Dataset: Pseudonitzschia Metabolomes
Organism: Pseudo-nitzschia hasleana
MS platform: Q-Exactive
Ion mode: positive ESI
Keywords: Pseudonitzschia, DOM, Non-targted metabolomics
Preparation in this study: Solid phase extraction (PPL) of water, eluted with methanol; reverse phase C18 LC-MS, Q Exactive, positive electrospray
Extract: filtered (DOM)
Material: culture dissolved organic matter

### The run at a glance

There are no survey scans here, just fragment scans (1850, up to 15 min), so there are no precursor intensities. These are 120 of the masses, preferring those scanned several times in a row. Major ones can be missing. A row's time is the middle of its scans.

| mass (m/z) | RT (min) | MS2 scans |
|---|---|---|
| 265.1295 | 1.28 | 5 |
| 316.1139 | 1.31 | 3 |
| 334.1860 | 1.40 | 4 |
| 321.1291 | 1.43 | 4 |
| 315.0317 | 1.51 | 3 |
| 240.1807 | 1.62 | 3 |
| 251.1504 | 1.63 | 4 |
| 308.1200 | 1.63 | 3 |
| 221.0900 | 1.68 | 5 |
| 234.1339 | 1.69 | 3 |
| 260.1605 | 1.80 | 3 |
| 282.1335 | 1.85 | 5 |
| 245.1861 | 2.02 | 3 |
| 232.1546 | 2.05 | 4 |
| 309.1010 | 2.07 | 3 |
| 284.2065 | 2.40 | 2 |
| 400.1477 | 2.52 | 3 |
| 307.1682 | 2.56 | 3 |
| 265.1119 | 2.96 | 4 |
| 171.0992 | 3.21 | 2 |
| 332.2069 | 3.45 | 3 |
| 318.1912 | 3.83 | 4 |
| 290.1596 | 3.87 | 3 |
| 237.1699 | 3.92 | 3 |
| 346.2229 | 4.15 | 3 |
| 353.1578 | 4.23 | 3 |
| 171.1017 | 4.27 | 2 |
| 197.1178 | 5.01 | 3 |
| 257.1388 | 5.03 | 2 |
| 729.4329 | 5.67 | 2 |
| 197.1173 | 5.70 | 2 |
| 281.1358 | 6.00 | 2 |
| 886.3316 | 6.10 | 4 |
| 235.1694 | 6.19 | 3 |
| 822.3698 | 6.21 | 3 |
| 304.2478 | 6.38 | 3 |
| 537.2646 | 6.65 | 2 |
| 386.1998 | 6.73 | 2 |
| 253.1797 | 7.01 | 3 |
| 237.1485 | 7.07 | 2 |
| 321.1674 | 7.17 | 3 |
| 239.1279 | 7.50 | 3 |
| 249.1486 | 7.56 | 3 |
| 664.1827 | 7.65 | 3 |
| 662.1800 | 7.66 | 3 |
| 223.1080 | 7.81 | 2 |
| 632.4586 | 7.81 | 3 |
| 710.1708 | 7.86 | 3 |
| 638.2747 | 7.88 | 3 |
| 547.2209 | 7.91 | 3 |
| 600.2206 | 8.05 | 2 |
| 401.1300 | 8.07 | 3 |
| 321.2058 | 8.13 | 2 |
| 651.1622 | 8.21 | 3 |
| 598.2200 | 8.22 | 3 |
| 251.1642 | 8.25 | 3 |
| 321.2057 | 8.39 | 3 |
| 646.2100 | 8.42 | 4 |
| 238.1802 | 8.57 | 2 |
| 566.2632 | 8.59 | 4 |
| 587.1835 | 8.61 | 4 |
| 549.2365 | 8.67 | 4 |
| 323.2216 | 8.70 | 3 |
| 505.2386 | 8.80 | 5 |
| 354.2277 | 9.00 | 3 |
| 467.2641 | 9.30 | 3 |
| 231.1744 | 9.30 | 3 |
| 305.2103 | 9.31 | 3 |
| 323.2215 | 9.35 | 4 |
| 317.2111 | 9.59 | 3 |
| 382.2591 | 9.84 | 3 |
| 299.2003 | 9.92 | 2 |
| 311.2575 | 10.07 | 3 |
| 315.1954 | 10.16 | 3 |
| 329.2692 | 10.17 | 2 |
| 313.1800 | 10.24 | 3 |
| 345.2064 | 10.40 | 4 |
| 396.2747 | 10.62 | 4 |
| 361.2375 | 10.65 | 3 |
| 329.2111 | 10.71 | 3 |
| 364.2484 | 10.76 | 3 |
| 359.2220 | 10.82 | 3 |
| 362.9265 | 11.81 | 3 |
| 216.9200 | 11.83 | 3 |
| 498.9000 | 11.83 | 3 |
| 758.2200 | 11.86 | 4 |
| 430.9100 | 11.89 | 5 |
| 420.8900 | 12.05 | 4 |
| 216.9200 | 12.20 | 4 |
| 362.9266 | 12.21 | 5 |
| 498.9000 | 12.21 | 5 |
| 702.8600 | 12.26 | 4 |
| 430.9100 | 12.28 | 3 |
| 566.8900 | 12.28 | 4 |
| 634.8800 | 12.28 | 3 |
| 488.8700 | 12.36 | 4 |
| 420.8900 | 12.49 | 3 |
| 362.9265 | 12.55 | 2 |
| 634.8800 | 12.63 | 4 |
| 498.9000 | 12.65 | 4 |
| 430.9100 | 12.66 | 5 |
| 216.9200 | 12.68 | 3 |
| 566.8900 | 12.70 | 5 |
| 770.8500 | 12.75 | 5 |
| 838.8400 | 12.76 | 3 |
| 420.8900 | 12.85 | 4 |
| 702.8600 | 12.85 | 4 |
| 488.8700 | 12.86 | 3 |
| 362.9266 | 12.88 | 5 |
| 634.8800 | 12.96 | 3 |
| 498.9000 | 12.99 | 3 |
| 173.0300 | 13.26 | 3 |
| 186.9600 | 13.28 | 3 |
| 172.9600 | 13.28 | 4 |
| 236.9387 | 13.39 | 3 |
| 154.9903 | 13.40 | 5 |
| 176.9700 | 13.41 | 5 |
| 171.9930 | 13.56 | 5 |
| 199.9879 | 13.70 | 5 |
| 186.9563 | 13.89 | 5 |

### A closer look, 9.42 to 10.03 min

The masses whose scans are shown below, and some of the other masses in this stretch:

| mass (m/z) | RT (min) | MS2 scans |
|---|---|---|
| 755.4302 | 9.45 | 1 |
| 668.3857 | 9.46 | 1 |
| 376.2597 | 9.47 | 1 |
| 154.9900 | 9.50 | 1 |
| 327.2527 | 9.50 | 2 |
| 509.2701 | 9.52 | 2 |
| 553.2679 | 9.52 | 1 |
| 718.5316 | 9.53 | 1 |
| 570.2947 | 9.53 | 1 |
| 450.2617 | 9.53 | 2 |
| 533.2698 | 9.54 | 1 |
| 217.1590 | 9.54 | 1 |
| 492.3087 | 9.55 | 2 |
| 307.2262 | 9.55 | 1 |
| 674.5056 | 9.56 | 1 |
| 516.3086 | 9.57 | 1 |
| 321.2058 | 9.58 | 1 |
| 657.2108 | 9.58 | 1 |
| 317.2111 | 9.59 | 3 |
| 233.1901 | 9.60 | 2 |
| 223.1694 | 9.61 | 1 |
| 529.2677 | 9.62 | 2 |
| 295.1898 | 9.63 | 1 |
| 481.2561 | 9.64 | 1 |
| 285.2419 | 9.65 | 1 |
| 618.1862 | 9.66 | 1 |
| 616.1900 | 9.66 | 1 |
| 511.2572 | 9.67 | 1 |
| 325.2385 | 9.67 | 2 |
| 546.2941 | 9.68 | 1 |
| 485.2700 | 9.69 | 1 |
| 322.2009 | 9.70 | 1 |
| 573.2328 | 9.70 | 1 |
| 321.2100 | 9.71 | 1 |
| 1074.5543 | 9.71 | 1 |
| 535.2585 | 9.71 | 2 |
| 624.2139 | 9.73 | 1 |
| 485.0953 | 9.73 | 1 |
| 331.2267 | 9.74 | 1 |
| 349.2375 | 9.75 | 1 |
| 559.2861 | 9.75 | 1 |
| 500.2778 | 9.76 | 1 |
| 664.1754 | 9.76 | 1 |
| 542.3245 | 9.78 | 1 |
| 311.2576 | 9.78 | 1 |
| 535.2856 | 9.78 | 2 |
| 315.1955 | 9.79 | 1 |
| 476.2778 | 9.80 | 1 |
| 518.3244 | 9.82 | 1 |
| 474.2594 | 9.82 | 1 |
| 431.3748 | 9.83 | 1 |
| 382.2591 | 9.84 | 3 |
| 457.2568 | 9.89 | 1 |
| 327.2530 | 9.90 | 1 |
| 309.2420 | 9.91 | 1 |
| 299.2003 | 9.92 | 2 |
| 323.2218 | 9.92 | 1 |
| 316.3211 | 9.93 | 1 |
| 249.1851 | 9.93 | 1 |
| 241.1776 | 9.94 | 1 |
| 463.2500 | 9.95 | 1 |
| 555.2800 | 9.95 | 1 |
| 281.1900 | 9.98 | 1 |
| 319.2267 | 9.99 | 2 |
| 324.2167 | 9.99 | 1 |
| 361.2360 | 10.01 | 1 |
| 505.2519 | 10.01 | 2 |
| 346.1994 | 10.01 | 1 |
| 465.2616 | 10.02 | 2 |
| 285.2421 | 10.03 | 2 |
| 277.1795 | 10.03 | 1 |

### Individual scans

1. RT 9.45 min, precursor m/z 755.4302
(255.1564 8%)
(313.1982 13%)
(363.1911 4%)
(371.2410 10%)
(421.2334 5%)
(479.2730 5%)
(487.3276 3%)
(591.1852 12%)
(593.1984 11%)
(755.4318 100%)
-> Not annotated.

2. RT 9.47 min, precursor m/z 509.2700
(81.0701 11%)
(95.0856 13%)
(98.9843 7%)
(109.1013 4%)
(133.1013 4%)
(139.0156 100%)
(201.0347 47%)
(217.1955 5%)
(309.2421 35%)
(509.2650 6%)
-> Fragments with one fitting formula: 95.0856 C7H11+, 81.0701 C6H9+.

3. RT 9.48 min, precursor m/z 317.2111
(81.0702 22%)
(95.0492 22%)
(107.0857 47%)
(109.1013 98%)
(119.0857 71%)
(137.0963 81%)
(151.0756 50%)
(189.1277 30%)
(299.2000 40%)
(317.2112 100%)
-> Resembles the [M+H]+ spectrum of a known compound (CC1=C(CCC(C)CC(=O)O)C2(C)CCCC(C)(C)C2C(=O)C1, m/z 321.2424); the precursor differs by -H4. (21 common, 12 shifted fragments) So [M+H]+ of C20H28O3. The formula is firmer than the structure.
Peak formulas, by exact mass: m/z 81.0702 C6H9+; m/z 107.0857 C8H11+; m/z 109.1013 C8H13+; m/z 119.0857 C9H11+; m/z 137.0963 C9H13O+; m/z 299.2000 C20H27O2+ (H2O lost); m/z 317.2112 C20H29O3+ precursor

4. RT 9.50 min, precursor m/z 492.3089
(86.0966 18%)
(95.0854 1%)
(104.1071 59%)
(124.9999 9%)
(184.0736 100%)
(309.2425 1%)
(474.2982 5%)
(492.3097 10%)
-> Level 3: LPC 16:2 | C24H46NO7P | [M+H]+. The chain is known only by its carbons and double bonds.
Peak formulas, by exact mass: m/z 86.0966 C5H12N+; m/z 104.1071 C5H14NO+; m/z 124.9999 C2H6O4P+; m/z 184.0736 C5H15NO4P+; m/z 474.2982 C24H45NO6P+ (H2O lost); m/z 492.3097 C24H47NO7P+ precursor

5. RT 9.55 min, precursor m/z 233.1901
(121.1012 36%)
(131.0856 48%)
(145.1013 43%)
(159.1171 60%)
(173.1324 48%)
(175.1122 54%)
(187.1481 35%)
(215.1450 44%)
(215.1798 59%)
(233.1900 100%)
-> Ion formula C16H25O+; adduct and structure open. A better scan would help confirm this. Confidence 0.98.
Peak formulas, by exact mass: m/z 121.1012 C9H13+; m/z 131.0856 C10H11+; m/z 145.1013 C11H13+ (C5H12O lost); m/z 159.1171 C12H15+ (C4H10O lost); m/z 173.1324 C13H17+ (C3H8O lost); m/z 175.1122 C12H15O+ (C4H10 lost); m/z 187.1481 C14H19+ (C2H6O lost); m/z 215.1798 C16H23+ (H2O lost); m/z 233.1900 C16H25O+ precursor

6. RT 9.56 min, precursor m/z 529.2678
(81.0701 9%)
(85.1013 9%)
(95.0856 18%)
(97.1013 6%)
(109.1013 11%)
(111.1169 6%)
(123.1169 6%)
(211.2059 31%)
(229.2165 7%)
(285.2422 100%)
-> Probably SQMG 14:0, C23H44O11S, as [M+H]+. Confidence 0.83.
Peak formulas, by exact mass: m/z 81.0701 C6H9+; m/z 85.1013 C6H13+; m/z 95.0856 C7H11+; m/z 97.1013 C7H13+; m/z 109.1013 C8H13+; m/z 111.1169 C8H15+; m/z 123.1169 C9H15+; m/z 211.2059 C14H27O+; m/z 229.2165 C14H29O2+; m/z 285.2422 C17H33O3+

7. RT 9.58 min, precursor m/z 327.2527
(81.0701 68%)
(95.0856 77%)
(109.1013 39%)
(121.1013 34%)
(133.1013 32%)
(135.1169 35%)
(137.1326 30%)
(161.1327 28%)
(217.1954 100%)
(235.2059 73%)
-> Tentatively the lipid MG 16:2 (C19H34O4, [M+H]+). Confidence 0.68.
Peak formulas, by exact mass: m/z 81.0701 C6H9+; m/z 95.0856 C7H11+; m/z 109.1013 C8H13+; m/z 121.1013 C9H13+; m/z 133.1013 C10H13+; m/z 135.1169 C10H15+; m/z 137.1326 C10H17+; m/z 161.1327 C12H17+; m/z 217.1954 C16H25+; m/z 235.2059 C16H27O+ (C3H8O3 lost)

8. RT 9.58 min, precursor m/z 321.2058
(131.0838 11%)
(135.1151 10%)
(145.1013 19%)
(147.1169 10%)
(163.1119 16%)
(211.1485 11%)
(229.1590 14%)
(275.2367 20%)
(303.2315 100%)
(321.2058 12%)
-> Ion formula C19H29O4+; adduct and structure open. A better scan would help confirm this. Some main peaks are unassigned, so the spectrum may be mixed.

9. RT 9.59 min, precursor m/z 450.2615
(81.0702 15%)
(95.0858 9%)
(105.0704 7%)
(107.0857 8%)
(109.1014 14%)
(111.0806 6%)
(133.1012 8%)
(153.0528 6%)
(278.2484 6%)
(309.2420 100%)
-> lysophosphatidylethanolamine; LPE 16:2; C21H40NO7P; [M+H]+. Double-bond position and branching are not determined.
Peak formulas, by exact mass: m/z 81.0702 C6H9+; m/z 95.0858 C7H11+; m/z 105.0704 C8H9+; m/z 107.0857 C8H11+; m/z 109.1014 C8H13+; m/z 111.0806 C7H11O+; m/z 133.1012 C10H13+; m/z 278.2484 C18H32NO+; m/z 309.2420 C19H33O3+

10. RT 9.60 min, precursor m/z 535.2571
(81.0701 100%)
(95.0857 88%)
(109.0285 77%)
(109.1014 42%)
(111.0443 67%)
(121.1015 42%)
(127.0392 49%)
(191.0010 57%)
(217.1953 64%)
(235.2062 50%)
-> Fragments with one fitting formula: 127.0392 C6H7O3+, 121.1015 C9H13+, 111.0443 C6H7O2+, 109.1014 C8H13+, 109.0285 C6H5O2+, 95.0857 C7H11+, 81.0701 C6H9+. Ranked ion formulas (unconfirmed): C25H43O10S+, score 0.15.

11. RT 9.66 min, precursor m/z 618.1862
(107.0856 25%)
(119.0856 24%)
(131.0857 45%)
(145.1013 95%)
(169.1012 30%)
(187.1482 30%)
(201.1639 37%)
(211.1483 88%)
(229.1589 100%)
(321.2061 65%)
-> Fragments with one fitting formula: 169.1012 C13H13+, 145.1013 C11H13+, 131.0857 C10H11+, 119.0856 C9H11+, 107.0856 C8H11+. Ranked ion formulas (unconfirmed): C22H36NO19+, score 0.45.

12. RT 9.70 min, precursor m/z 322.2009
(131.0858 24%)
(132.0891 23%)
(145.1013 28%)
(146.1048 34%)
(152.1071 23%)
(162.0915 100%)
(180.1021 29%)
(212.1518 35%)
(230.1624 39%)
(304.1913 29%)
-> Best ion formula, uncertain: C18H28NO4+. Confidence 0.61.
Peak formulas, by exact mass: m/z 131.0858 C10H11+; m/z 145.1013 C11H13+; m/z 152.1071 C9H14NO+; m/z 162.0915 C10H12NO+; m/z 180.1021 C10H14NO2+; m/z 304.1913 C18H26NO3+ (H2O lost)

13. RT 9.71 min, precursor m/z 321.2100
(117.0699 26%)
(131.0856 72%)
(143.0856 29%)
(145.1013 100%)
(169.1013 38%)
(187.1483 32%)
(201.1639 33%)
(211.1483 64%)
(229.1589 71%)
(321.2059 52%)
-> Fragments with one fitting formula: 145.1013 C11H13+, 143.0856 C11H11+, 131.0856 C10H11+, 117.0699 C9H9+.

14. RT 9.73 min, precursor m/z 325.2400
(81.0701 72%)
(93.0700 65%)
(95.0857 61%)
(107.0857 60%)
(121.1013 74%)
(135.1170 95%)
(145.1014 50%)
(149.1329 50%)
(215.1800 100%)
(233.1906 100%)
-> Fragments with one fitting formula: 149.1329 C11H17+, 135.1170 C10H15+, 121.1013 C9H13+, 107.0857 C8H11+, 95.0857 C7H11+, 93.0700 C7H9+, 81.0701 C6H9+.

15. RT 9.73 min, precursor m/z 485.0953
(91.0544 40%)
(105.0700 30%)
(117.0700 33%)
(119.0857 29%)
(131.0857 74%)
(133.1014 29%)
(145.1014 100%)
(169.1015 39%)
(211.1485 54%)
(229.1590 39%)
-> Fragments with one fitting formula: 169.1015 C13H13+, 145.1014 C11H13+, 133.1014 C10H13+, 131.0857 C10H11+, 119.0857 C9H11+, 117.0700 C9H9+, 105.0700 C8H9+, 91.0544 C7H7+. Ranked ion formulas (unconfirmed): C17H25O14S+, score 0.32.

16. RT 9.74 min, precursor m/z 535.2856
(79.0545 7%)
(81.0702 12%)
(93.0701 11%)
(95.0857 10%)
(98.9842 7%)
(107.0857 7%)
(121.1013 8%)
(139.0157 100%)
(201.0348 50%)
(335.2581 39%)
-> Fragments with one fitting formula: 121.1013 C9H13+, 107.0857 C8H11+, 95.0857 C7H11+, 93.0701 C7H9+, 81.0702 C6H9+, 79.0545 C6H7+. Ranked ion formulas (unconfirmed): C26H48O7PS+, score 0.09.

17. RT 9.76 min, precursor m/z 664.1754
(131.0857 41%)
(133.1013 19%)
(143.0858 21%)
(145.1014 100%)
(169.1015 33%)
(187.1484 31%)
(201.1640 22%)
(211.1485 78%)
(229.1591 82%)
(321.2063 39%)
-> Fragments with one fitting formula: 169.1015 C13H13+, 145.1014 C11H13+, 143.0858 C11H11+, 133.1013 C10H13+, 131.0857 C10H11+. Ranked ion formulas (unconfirmed): C23H38NO19S+, score 0.11; C25H35N3O16P+, score 0.09.

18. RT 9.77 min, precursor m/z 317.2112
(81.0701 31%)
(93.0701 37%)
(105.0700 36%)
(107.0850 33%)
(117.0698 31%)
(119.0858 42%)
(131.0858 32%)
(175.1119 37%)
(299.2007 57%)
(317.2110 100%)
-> Ion C20H29O3+, likely [M+H]+ of C20H28O3; structure open. Confidence 0.85.
Peak formulas, by exact mass: m/z 81.0701 C6H9+; m/z 93.0701 C7H9+; m/z 105.0700 C8H9+; m/z 107.0850 C8H11+; m/z 117.0698 C9H9+; m/z 119.0858 C9H11+; m/z 131.0858 C10H11+; m/z 175.1119 C12H15O+; m/z 299.2007 C20H27O2+ (H2O lost); m/z 317.2110 C20H29O3+ precursor
Ranked candidates for C20H28O3 [M+H]+: hydroxyretinoate, CC(C=CC1=C(C)C(O)CCC1(C)C)=CC=CC(C)=CC(=O)O, p=0.39; 5,6-epoxyretinoate, CC(C=CC12OC1(C)CCCC2(C)C)=CC=CC(C)=CC(=O)O, p=0.08; 18-hydroxyretinoate, CC(C=CC1=C(CO)CCCC1(C)C)=CC=CC(C)=CC(=O)O, p=0.07; CCC=CCC=CC=CC=CC(O)C1CC=CCCCC(=O)O1, p=0.06; not listed, p=0.40

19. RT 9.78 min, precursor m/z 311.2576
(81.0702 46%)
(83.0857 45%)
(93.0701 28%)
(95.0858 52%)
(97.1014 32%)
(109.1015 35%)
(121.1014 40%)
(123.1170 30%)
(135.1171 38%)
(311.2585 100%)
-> Ion formula C19H35O3+; adduct and structure open. Confidence 1.00.
Peak formulas, by exact mass: m/z 81.0702 C6H9+; m/z 83.0857 C6H11+; m/z 93.0701 C7H9+; m/z 95.0858 C7H11+; m/z 97.1014 C7H13+; m/z 109.1015 C8H13+; m/z 121.1014 C9H13+; m/z 123.1170 C9H15+; m/z 135.1171 C10H15+; m/z 311.2585 C19H35O3+ precursor

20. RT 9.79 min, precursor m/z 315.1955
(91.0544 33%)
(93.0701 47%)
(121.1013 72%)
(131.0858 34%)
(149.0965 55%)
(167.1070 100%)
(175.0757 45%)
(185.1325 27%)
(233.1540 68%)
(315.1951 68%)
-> Ion formula C20H27O3+; adduct and structure open. Confidence 1.00.
Peak formulas, by exact mass: m/z 91.0544 C7H7+; m/z 93.0701 C7H9+; m/z 121.1013 C9H13+; m/z 131.0858 C10H11+; m/z 149.0965 C10H13O+; m/z 167.1070 C10H15O2+; m/z 175.0757 C11H11O2+; m/z 185.1325 C14H17+; m/z 233.1540 C15H21O2+ (C5H6O lost); m/z 315.1951 C20H27O3+ precursor

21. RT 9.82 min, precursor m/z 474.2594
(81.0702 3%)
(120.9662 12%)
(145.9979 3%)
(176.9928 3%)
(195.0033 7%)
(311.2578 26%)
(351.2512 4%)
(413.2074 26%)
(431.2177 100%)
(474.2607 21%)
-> Tentatively the lipid LPE 16:1 (C21H42NO7P, [M+Na]+). Confidence 0.52.
Peak formulas, by exact mass: m/z 195.0033 C3H9NaO6P+; m/z 311.2578 C19H35O3+; m/z 413.2074 C19H35NaO6P+ (C2H7NO lost); m/z 431.2177 C19H37NaO7P+ (C2H5N lost); m/z 474.2607 C21H42NNaO7P+ precursor

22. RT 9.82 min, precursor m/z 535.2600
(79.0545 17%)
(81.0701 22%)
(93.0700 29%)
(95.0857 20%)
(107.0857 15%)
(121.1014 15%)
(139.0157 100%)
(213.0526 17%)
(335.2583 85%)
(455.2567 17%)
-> Fragments with one fitting formula: 121.1014 C9H13+, 107.0857 C8H11+, 95.0857 C7H11+, 93.0700 C7H9+, 81.0701 C6H9+, 79.0545 C6H7+.

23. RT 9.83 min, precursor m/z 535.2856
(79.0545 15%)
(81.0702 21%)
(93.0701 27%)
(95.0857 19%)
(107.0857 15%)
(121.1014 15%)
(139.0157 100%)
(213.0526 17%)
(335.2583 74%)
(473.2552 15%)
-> Ranked ion formulas (unconfirmed): C26H48O7PS+, score 0.71. The first would be C26H47O7PS as [M+H]+. Assuming C26H48O7PS+: peaks explained: 335.2583 C21H35O3+, 213.0526 C6H14O6P+, 139.0157 C3H8O4P+, 121.1014 C9H13+, 107.0857 C8H11+, 95.0857 C7H11+, 93.0701 C7H9+, 81.0702 C6H9+, 79.0545 C6H7+.

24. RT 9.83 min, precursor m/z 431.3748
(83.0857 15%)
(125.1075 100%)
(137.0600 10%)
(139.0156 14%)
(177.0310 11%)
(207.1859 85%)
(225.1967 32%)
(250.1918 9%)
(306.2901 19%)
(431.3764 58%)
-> Tentatively 1,3-dicyclohexyl-1-(N,N'-dicyclohexylcarbamimidoyl)urea, O=C(NC1CCCCC1)N(C(=NC1CCCCC1)NC1CCCCC1)C1CCCCC1 (C26H46N4O, [M+H]+). Confidence 0.51. Likely class: Organic carbonic acids and derivatives.
Peak formulas, by exact mass: m/z 83.0857 C6H11+; m/z 125.1075 C7H13N2+; m/z 207.1859 C13H23N2+; m/z 225.1967 C13H25N2O+; m/z 250.1918 C14H24N3O+; m/z 306.2901 C19H36N3+; m/z 431.3764 C26H47N4O+ precursor
Ranked candidates for C26H46N4O [M+H]+: 1,3-dicyclohexyl-1-(N,N'-dicyclohexylcarbamimidoyl)urea, O=C(NC1CCCCC1)N(C(=NC1CCCCC1)NC1CCCCC1)C1CCCCC1, p=0.51; C1CCC(N=C(NC2CCCCC2)OC(=NC2CCCCC2)NC2CCCCC2)CC1, p=0.05; not listed, p=0.44

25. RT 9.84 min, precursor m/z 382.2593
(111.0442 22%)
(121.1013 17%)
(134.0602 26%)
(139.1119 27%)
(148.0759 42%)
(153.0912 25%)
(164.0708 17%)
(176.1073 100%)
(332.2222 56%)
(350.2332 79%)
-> Ion formula C21H36NO5+; adduct and structure open. Confidence 0.99.
Peak formulas, by exact mass: m/z 111.0442 C6H7O2+; m/z 121.1013 C9H13+; m/z 134.0602 C8H8NO+; m/z 139.1119 C9H15O+; m/z 148.0759 C9H10NO+; m/z 153.0912 C9H13O2+; m/z 164.0708 C9H10NO2+; m/z 176.1073 C11H14NO+; m/z 332.2222 C20H30NO3+; m/z 350.2332 C20H32NO4+ (CH4O lost)

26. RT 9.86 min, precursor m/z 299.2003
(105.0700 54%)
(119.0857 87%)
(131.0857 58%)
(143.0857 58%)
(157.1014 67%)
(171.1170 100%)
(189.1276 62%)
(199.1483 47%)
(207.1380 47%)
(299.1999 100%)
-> Ion formula C20H27O2+; adduct and structure open. Confidence 1.00.
Peak formulas, by exact mass: m/z 105.0700 C8H9+; m/z 119.0857 C9H11+; m/z 131.0857 C10H11+; m/z 143.0857 C11H11+; m/z 157.1014 C12H13+; m/z 171.1170 C13H15+; m/z 189.1276 C13H17O+; m/z 199.1483 C15H19+; m/z 207.1380 C13H19O2+ (C7H8 lost); m/z 299.1999 C20H27O2+ precursor

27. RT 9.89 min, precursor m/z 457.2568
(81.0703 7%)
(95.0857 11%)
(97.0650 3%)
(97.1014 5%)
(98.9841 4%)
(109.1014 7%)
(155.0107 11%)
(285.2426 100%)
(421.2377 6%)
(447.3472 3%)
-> Probably LPG 14:0, C20H41O9P, as [M+H]+. Confidence 0.85.
Peak formulas, by exact mass: m/z 81.0703 C6H9+; m/z 95.0857 C7H11+; m/z 97.1014 C7H13+; m/z 98.9841 H4O4P+; m/z 109.1014 C8H13+; m/z 155.0107 C3H8O5P+; m/z 285.2426 C17H33O3+

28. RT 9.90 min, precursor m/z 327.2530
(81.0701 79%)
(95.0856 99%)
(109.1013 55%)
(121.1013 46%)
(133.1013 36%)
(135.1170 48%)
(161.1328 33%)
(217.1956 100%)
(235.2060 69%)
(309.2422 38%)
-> Tentatively the lipid MG 16:2 (C19H34O4, [M+H]+). Confidence 0.68.
Peak formulas, by exact mass: m/z 81.0701 C6H9+; m/z 95.0856 C7H11+; m/z 109.1013 C8H13+; m/z 121.1013 C9H13+; m/z 133.1013 C10H13+; m/z 135.1170 C10H15+; m/z 161.1328 C12H17+; m/z 217.1956 C16H25+; m/z 235.2060 C16H27O+ (C3H8O3 lost); m/z 309.2422 C19H33O3+ (H2O lost)

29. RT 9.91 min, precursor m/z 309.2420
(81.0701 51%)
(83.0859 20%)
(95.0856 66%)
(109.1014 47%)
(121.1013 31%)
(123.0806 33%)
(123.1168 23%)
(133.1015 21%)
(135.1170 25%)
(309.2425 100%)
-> Comes out with scan 28, and the two masses fit one molecule, C19H34O4, as [M+H]+ there and [M+H-H2O]+ here. That would make the ion C19H33O3+.
Peak formulas, by exact mass: m/z 81.0701 C6H9+; m/z 83.0859 C6H11+; m/z 95.0856 C7H11+; m/z 109.1014 C8H13+; m/z 121.1013 C9H13+; m/z 123.0806 C8H11O+; m/z 123.1168 C9H15+; m/z 133.1015 C10H13+; m/z 135.1170 C10H15+; m/z 309.2425 C19H33O3+ precursor

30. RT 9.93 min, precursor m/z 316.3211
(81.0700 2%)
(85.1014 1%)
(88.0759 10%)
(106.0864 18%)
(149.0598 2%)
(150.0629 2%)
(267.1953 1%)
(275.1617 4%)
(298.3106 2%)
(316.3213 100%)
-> Ion formula C19H42NO2+; adduct and structure open. Confidence 1.00.
Peak formulas, by exact mass: m/z 81.0700 C6H9+; m/z 85.1014 C6H13+; m/z 298.3106 C19H40NO+ (H2O lost); m/z 316.3213 C19H42NO2+ precursor

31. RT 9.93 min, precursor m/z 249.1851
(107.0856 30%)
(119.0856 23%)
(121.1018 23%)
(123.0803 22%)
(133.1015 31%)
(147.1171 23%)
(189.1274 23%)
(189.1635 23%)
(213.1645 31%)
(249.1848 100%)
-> Ion formula C16H25O2+; adduct and structure open. Confidence 1.00.
Peak formulas, by exact mass: m/z 107.0856 C8H11+; m/z 119.0856 C9H11+; m/z 121.1018 C9H13+; m/z 123.0803 C8H11O+; m/z 133.1015 C10H13+; m/z 147.1171 C11H15+; m/z 189.1274 C13H17O+ (C3H8O lost); m/z 189.1635 C14H21+ (C2H4O2 lost); m/z 213.1645 C16H21+ (2 H2O lost); m/z 249.1848 C16H25O2+ precursor

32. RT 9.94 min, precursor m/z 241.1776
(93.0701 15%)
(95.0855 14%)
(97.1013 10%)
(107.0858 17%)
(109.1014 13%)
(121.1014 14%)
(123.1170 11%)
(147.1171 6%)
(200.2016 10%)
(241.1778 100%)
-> Ion C12H26NaO3+, likely [M+Na]+ of C12H26O3; structure open. Confidence 0.78.
Peak formulas, by exact mass: m/z 93.0701 C7H9+; m/z 95.0855 C7H11+; m/z 97.1013 C7H13+; m/z 107.0858 C8H11+; m/z 109.1014 C8H13+; m/z 121.1014 C9H13+; m/z 123.1170 C9H15+; m/z 241.1778 C12H26NaO3+ precursor
Ranked candidates for C12H26O3 [M+Na]+: 8,8-Dimethoxy-2,6-dimethyl-2-octanol, COC(CC(C)CCCC(C)(C)O)OC, p=0.49; CCCCOC(OCC(C)C)C(C)(C)O, p=0.03; not listed, p=0.48

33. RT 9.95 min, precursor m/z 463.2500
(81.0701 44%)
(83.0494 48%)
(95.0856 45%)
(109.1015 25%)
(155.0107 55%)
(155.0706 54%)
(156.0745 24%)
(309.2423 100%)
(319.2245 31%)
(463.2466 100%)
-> Fragments with one fitting formula: 155.0706 C8H11O3+, 109.1015 C8H13+, 95.0856 C7H11+, 83.0494 C5H7O+, 81.0701 C6H9+.

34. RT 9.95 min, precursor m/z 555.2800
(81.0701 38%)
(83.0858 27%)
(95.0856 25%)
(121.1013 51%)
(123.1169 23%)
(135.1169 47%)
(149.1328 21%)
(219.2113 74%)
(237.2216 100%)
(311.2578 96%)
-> Level 4: C28H43O11+.
Peak formulas, by exact mass: m/z 81.0701 C6H9+; m/z 83.0858 C6H11+; m/z 95.0856 C7H11+; m/z 121.1013 C9H13+; m/z 123.1169 C9H15+; m/z 135.1169 C10H15+; m/z 149.1328 C11H17+; m/z 219.2113 C16H27+; m/z 237.2216 C16H29O+; m/z 311.2578 C19H35O3+

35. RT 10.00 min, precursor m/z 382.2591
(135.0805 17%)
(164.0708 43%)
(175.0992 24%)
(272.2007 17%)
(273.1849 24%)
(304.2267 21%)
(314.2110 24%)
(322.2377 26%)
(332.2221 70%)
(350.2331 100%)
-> Ion formula C21H36NO5+; adduct and structure open. Confidence 1.00.
Peak formulas, by exact mass: m/z 135.0805 C9H11O+; m/z 164.0708 C9H10NO2+; m/z 175.0992 C11H13NO+•; m/z 272.2007 C18H26NO+; m/z 273.1849 C18H25O2+; m/z 304.2267 C19H30NO2+ (C2H6O3 lost); m/z 314.2110 C20H28NO2+; m/z 322.2377 C19H32NO3+ (C2H4O2 lost); m/z 332.2221 C20H30NO3+; m/z 350.2331 C20H32NO4+ (CH4O lost)

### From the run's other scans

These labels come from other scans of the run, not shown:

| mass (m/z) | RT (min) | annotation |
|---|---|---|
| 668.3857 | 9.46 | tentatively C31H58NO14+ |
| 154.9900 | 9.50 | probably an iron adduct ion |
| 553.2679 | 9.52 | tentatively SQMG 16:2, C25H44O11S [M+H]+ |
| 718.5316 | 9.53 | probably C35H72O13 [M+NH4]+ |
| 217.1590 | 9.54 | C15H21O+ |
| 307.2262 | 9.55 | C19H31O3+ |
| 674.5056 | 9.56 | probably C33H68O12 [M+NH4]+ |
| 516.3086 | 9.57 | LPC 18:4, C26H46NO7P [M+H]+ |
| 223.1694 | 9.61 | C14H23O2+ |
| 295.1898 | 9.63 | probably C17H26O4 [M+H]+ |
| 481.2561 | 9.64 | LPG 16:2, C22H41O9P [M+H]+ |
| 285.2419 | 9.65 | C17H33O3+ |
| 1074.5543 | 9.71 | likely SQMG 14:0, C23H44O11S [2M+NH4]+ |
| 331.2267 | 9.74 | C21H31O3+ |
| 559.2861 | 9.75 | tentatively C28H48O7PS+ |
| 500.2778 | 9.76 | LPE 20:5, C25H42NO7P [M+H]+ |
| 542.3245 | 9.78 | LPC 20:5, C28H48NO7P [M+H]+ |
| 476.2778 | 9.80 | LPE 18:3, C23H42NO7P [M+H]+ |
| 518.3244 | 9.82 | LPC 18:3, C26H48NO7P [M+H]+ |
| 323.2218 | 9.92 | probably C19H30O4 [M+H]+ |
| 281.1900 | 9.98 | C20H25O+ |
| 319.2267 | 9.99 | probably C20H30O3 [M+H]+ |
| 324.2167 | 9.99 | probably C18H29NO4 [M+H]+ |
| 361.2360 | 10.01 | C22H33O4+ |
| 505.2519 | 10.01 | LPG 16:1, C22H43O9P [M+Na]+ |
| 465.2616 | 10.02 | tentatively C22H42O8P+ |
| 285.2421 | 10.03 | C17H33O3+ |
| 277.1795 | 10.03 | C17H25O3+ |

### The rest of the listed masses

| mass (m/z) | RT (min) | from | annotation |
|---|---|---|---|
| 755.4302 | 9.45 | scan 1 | not assigned |
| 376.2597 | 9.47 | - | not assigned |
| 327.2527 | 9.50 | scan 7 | tentatively MG 16:2, C19H34O4 [M+H]+ |
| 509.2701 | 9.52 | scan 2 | not assigned |
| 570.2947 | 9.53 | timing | probably [M+NH4]+ of the molecule that gives 553.2679 (tentatively SQMG 16:2) |
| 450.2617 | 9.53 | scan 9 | LPE 16:2, C21H40NO7P [M+H]+ |
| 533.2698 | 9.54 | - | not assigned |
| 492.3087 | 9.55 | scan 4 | LPC 16:2, C24H46NO7P [M+H]+ |
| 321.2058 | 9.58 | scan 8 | probably C19H29O4+ (the spectrum may be mixed) |
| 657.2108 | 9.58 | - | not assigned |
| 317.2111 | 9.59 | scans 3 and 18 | probably C20H28O3 [M+H]+ |
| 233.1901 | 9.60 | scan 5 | probably C16H25O+ |
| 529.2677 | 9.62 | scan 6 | likely SQMG 14:0, C23H44O11S [M+H]+ |
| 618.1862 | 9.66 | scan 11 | not assigned |
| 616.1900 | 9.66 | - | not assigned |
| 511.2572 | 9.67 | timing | probably [M+H-H2O]+ of the molecule that gives 1074.5543 (likely SQMG 14:0) |
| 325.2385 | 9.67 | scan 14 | not assigned |
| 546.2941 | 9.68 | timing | probably [M+NH4]+ of the molecule that gives 529.2677 (likely SQMG 14:0) |
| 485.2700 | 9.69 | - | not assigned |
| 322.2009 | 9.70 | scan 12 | tentatively C18H28NO4+ |
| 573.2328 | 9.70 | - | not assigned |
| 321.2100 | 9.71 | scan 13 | not assigned |
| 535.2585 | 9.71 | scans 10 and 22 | not assigned |
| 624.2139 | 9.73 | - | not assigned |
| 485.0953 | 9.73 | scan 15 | not assigned |
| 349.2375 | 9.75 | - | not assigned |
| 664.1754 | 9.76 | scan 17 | not assigned |
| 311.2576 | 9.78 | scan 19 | C19H35O3+ |
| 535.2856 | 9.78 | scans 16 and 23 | not assigned |
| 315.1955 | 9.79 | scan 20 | C20H27O3+ |
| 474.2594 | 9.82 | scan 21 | tentatively LPE 16:1, C21H42NO7P [M+Na]+ |
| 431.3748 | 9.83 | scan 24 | tentatively 1,3-dicyclohexyl-1-(N,N'-dicyclohexylcarbamimidoyl)urea, C26H46N4O [M+H]+ |
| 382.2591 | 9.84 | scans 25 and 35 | C21H36NO5+ |
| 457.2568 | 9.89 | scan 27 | likely LPG 14:0, C20H41O9P [M+H]+ |
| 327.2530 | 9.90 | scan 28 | tentatively MG 16:2, C19H34O4 [M+H]+ |
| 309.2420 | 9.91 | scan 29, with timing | probably [M+H-H2O]+ of the molecule that gives 327.2530 (tentatively MG 16:2) |
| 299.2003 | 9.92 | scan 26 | C20H27O2+ |
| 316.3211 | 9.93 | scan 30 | C19H42NO2+ |
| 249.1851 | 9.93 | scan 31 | C16H25O2+ |
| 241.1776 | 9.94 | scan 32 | probably C12H26O3 [M+Na]+ |
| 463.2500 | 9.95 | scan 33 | not assigned |
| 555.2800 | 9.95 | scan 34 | C28H43O11+ |
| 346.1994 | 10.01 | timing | probably [M+Na]+ of the molecule that gives 324.2167 (C18H29NO4) |

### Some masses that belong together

- At 9.52 min, 2 masses probably come from one molecule, tentatively SQMG 16:2 (C25H44O11S): 553.2679 [M+H]+ and 570.2947 [M+NH4]+.
- At 9.62 min, 2 masses probably come from one molecule, likely SQMG 14:0 (C23H44O11S): 529.2677 [M+H]+ and 546.2941 [M+NH4]+.
- At 9.71 min, 2 masses probably come from one molecule, likely SQMG 14:0 (C23H44O11S): 1074.5543 [2M+NH4]+ and 511.2572 [M+H-H2O]+.
- At 9.90 min, 2 masses probably come from one molecule, tentatively MG 16:2 (C19H34O4): 327.2530 [M+H]+ and 309.2420 [M+H-H2O]+.
- At 9.99 min, 2 masses probably come from one molecule, C18H29NO4: 324.2167 [M+H]+ and 346.1994 [M+Na]+.